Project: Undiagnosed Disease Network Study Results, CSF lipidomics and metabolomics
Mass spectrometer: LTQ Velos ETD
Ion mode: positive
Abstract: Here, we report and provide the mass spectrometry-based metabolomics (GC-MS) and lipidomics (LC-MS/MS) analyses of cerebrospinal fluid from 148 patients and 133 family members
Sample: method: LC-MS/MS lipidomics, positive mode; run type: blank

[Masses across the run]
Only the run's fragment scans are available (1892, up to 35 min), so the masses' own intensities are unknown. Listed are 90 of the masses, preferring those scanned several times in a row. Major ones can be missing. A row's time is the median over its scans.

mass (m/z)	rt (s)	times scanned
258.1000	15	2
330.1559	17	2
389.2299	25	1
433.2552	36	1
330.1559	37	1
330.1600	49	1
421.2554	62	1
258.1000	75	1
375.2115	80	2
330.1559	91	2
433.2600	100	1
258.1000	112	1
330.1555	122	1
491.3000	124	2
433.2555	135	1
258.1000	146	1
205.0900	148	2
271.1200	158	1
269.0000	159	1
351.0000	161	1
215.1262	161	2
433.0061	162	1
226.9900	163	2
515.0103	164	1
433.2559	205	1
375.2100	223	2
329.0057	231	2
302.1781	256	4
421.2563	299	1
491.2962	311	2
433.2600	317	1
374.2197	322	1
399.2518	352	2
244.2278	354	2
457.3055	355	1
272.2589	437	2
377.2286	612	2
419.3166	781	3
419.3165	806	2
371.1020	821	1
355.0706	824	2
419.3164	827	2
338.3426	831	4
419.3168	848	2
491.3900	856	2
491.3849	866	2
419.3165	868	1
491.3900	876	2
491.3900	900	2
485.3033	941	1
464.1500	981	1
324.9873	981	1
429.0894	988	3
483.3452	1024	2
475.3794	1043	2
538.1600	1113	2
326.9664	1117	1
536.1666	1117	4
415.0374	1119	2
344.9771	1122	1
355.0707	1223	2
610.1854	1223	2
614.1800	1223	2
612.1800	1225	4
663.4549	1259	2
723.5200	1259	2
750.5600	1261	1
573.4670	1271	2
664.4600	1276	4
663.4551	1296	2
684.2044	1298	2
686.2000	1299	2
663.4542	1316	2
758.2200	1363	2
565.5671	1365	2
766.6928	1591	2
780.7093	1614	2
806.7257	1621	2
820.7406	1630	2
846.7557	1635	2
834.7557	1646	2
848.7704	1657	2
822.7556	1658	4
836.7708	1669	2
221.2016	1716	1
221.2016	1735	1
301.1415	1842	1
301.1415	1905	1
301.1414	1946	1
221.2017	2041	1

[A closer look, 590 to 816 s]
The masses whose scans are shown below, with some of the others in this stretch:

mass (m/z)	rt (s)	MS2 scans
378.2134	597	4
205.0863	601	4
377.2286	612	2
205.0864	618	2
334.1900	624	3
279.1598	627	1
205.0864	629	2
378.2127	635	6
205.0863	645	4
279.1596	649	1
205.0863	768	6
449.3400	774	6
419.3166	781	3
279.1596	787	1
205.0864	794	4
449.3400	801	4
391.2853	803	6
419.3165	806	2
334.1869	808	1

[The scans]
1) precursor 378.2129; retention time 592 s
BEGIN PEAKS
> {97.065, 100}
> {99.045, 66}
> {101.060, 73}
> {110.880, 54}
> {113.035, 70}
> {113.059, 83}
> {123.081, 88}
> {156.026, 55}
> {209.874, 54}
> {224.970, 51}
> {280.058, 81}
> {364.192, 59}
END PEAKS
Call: Tentative composition C17H32NO8+. The call may need more than this one scan.
Annotated peaks:
97.065: C6H9O+
99.045: C5H7O2+
101.060: C5H9O2+
113.059: C6H9O2+
123.081: C8H11O+
Ranked candidates for C17H28O8 [M+NH4]+:
C(OCC(COCC1CO1)(COCC1CO1)COCC1CO1)C1CO1 0.15
other 0.85

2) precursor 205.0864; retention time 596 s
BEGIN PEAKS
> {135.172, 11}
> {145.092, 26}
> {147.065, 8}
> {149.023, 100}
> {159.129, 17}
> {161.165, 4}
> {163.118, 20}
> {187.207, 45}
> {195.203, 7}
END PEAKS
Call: Tentative composition C12H13O3+. Some main peaks are unassigned, so the spectrum may be mixed.

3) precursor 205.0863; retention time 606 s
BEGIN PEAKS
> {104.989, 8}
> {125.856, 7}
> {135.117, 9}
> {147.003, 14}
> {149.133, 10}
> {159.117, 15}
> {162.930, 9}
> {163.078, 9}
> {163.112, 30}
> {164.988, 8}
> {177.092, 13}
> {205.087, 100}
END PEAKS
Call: Tentative composition C12H13O3+. This scan alone may not settle the call.

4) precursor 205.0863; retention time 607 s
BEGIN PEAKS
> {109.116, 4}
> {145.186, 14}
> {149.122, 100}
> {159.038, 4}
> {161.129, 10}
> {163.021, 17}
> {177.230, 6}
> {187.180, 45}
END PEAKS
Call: Tentative composition C12H13O3+. This scan alone may not settle the call. Some main peaks are unassigned, so the spectrum may be mixed.

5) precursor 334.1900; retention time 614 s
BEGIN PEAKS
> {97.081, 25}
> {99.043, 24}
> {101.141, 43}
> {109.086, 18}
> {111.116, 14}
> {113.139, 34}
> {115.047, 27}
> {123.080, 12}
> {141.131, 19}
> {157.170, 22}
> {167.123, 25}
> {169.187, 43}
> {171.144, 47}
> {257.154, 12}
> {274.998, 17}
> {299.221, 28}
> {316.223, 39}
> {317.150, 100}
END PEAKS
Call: Low-mass fragments fit 157.170 C9H21N2+, 111.116 C8H15+. Formula: undetermined. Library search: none.

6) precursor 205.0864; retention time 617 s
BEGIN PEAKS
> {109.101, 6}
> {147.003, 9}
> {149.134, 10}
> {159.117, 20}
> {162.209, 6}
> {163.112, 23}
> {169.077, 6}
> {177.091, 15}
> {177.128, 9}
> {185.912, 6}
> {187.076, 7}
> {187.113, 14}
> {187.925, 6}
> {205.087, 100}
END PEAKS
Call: Tentative composition C12H13O3+. This scan alone may not settle the call.

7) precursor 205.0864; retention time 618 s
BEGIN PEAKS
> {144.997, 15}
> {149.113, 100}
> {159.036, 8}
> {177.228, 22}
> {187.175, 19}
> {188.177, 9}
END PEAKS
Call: Tentative composition C12H13O3+. This scan alone may not settle the call. Some main peaks are unassigned, so the spectrum may be mixed.

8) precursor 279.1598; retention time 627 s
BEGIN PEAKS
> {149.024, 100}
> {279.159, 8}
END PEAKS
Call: Likely formula C16H22O4 ([M+H]+, ion C16H23O4+). Class: Benzene and substituted derivatives.
Annotated peaks:
149.024: C8H5O3+
279.159: C16H23O4+ precursor
Ranked candidates for C16H22O4 [M+H]+:
Dibutyl phthalate, CCCCOC(=O)c1ccccc1C(=O)OCCCC 0.30
Diisobutyl phthalate, CC(C)COC(=O)c1ccccc1C(=O)OCC(C)C 0.06
Octyl hydrogen phthalate, CCCCCCCCOC(=O)c1ccccc1C(=O)O 0.05
other 0.59

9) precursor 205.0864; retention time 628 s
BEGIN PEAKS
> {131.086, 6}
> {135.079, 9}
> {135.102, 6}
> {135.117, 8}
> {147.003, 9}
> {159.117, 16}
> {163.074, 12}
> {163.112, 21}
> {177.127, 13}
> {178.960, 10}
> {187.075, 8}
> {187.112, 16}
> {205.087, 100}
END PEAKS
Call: Tentative composition C12H13O3+. This scan alone may not settle the call.

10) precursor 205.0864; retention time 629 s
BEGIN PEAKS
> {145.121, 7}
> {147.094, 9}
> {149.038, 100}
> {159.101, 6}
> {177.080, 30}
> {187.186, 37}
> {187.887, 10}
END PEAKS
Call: Tentative composition C12H13O3+. This scan alone may not settle the call.

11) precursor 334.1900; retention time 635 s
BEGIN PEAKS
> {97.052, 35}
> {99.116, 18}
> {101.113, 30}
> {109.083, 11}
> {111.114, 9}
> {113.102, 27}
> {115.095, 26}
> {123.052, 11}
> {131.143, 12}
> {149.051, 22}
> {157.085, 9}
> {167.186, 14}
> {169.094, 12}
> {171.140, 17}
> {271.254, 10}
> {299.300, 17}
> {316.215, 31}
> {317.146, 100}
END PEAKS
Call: Low-mass fragments fit 171.140 C10H19O2+, 131.143 C8H19O+, 99.116 C7H15+. Formula: undetermined. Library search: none.

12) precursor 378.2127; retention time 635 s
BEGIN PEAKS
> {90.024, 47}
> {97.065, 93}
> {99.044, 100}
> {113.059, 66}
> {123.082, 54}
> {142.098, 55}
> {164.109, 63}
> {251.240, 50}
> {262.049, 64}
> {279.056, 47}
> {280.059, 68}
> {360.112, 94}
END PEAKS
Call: Tentative composition C17H32NO8+. The call may need more than this one scan.

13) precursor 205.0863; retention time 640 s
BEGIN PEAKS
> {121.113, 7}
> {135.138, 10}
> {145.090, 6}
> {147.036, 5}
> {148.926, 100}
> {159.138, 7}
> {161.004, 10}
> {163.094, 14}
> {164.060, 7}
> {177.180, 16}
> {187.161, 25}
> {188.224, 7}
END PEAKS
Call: Tentative composition C12H13O3+. This scan alone may not settle the call. Some main peaks are unassigned, so the spectrum may be mixed.

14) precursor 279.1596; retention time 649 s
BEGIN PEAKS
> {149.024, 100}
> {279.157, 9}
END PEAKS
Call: Likely formula C16H22O4 ([M+H]+, ion C16H23O4+). Class: Benzene and substituted derivatives.
Annotated peaks:
149.024: C8H5O3+
279.157: C16H23O4+ precursor
Ranked candidates for C16H22O4 [M+H]+:
Dibutyl phthalate, CCCCOC(=O)c1ccccc1C(=O)OCCCC 0.30
Diisobutyl phthalate, CC(C)COC(=O)c1ccccc1C(=O)OCC(C)C 0.05
Octyl hydrogen phthalate, CCCCCCCCOC(=O)c1ccccc1C(=O)O 0.05
other 0.60

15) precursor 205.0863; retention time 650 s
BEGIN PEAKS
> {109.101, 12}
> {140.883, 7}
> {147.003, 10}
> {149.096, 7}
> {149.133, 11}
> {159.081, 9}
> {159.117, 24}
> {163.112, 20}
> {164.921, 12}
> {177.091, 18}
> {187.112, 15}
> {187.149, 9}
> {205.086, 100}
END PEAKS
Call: Tentative composition C12H13O3+. This scan alone may not settle the call.

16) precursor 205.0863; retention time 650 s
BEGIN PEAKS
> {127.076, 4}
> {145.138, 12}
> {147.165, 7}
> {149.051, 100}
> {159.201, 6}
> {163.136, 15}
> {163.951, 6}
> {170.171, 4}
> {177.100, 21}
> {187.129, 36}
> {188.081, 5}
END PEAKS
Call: Tentative composition C12H13O3+. This scan alone may not settle the call. Some main peaks are unassigned, so the spectrum may be mixed.

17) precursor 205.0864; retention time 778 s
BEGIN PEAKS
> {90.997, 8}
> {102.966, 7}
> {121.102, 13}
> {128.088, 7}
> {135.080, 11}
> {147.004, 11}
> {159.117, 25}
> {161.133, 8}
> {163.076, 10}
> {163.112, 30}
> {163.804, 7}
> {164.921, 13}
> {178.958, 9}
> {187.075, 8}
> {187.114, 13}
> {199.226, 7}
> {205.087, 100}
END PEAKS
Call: Tentative composition C12H13O3+. This scan alone may not settle the call.

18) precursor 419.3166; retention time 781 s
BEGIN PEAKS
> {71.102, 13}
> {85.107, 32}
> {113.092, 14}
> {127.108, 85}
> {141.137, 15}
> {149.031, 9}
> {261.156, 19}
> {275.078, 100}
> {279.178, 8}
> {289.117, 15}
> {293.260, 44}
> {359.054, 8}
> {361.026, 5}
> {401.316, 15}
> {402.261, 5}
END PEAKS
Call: The ion is C26H43O4+. This scan alone may not settle the call. Some main peaks are unassigned, so the spectrum may be mixed.

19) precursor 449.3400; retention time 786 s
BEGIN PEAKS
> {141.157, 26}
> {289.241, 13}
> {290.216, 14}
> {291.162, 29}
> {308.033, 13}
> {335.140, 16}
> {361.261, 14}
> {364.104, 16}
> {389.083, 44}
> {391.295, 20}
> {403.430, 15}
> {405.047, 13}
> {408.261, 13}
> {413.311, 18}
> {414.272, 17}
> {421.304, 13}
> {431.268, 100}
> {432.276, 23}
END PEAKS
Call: Tentative composition C26H45N2O4+. This scan alone may not settle the call. Some main peaks are unassigned, so the spectrum may be mixed.

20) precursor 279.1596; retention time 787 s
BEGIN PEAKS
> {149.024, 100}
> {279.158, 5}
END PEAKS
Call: Likely formula C16H22O4 ([M+H]+, ion C16H23O4+). Class: Benzene and substituted derivatives.
Annotated peaks:
149.024: C8H5O3+
279.158: C16H23O4+ precursor
Ranked candidates for C16H22O4 [M+H]+:
Octyl hydrogen phthalate, CCCCCCCCOC(=O)c1ccccc1C(=O)O 0.28
Diisobutyl phthalate, CC(C)COC(=O)c1ccccc1C(=O)OCC(C)C 0.06
Dibutyl phthalate, CCCCOC(=O)c1ccccc1C(=O)OCCCC 0.05
other 0.61

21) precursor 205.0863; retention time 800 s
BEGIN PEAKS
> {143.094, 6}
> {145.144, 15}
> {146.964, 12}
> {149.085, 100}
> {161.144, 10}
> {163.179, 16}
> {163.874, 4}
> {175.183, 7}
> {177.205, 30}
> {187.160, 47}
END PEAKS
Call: Tentative composition C12H13O3+. This scan alone may not settle the call. Some main peaks are unassigned, so the spectrum may be mixed.

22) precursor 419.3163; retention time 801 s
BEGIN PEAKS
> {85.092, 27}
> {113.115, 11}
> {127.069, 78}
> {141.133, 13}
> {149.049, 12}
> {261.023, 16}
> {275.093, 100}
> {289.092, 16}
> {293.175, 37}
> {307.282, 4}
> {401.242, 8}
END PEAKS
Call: Tentative composition C26H43O4+. This scan alone may not settle the call. Some main peaks are unassigned, so the spectrum may be mixed.

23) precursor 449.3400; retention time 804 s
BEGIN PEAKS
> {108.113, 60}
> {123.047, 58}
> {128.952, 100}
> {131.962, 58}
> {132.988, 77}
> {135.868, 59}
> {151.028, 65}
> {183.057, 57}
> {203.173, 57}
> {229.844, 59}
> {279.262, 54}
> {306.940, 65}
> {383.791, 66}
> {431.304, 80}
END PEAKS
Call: Tentative composition C26H45N2O4+. This scan alone may not settle the call.

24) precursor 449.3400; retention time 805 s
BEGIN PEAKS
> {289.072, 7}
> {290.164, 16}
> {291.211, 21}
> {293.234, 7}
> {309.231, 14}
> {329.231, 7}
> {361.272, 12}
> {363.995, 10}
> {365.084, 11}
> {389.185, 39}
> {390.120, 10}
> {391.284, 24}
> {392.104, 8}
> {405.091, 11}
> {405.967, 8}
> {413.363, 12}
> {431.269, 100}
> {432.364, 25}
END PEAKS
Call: Tentative composition C26H45N2O4+. This scan alone may not settle the call.

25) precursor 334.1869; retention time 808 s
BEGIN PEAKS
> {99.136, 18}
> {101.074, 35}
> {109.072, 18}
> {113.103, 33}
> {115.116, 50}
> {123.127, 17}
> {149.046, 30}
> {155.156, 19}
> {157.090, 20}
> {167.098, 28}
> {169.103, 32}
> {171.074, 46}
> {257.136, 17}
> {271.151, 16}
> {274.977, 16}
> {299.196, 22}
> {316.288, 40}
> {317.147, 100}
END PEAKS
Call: Low-mass fragments fit 155.156 C9H19N2+. Formula: undetermined. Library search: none.

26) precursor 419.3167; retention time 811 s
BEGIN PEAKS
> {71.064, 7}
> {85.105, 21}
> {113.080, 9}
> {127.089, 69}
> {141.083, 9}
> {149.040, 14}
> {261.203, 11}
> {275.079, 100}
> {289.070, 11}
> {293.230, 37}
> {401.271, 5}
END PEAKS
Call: Tentative composition C26H43O4+. This scan alone may not settle the call. Some main peaks are unassigned, so the spectrum may be mixed.

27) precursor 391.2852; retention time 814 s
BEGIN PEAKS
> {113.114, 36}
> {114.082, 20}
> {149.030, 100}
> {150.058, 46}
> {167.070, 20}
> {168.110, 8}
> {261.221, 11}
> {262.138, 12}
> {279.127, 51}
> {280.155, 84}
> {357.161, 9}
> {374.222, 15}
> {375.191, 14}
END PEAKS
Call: Tentative composition C24H39O4+. This scan alone may not settle the call. Some main peaks are unassigned, so the spectrum may be mixed.

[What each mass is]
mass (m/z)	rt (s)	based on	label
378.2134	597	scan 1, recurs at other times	tentatively C17H32NO8+ (perhaps background, or a peak's tail)
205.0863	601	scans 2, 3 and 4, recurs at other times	tentatively C12H13O3+ (the spectrum may be mixed) (perhaps background, or a peak's tail)
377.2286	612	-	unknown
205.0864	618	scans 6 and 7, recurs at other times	tentatively C12H13O3+ (perhaps background, or a peak's tail)
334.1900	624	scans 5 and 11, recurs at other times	unknown (perhaps background, or a peak's tail)
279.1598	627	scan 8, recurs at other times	probably C16H22O4 [M+H]+ (perhaps background, or a peak's tail)
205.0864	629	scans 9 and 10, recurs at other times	tentatively C12H13O3+ (perhaps background, or a peak's tail)
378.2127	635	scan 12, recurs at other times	tentatively C17H32NO8+ (perhaps background, or a peak's tail)
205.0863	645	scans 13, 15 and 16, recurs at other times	tentatively C12H13O3+ (the spectrum may be mixed) (perhaps background, or a peak's tail)
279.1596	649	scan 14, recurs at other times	probably C16H22O4 [M+H]+ (perhaps background, or a peak's tail)
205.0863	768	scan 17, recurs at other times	tentatively C12H13O3+ (perhaps background, or a peak's tail)
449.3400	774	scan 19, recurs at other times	tentatively C26H45N2O4+ (the spectrum may be mixed) (perhaps background, or a peak's tail)
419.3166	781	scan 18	probably C26H43O4+ (the spectrum may be mixed)
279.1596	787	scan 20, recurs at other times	probably C16H22O4 [M+H]+ (perhaps background, or a peak's tail)
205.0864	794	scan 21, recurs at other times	tentatively C12H13O3+ (the spectrum may be mixed) (perhaps background, or a peak's tail)
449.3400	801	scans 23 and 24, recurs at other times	tentatively C26H45N2O4+ (perhaps background, or a peak's tail)
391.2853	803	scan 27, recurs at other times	tentatively C24H39O4+ (the spectrum may be mixed) (perhaps background, or a peak's tail)
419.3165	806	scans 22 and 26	tentatively C26H43O4+ (the spectrum may be mixed)
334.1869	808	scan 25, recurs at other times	unknown (perhaps background, or a peak's tail)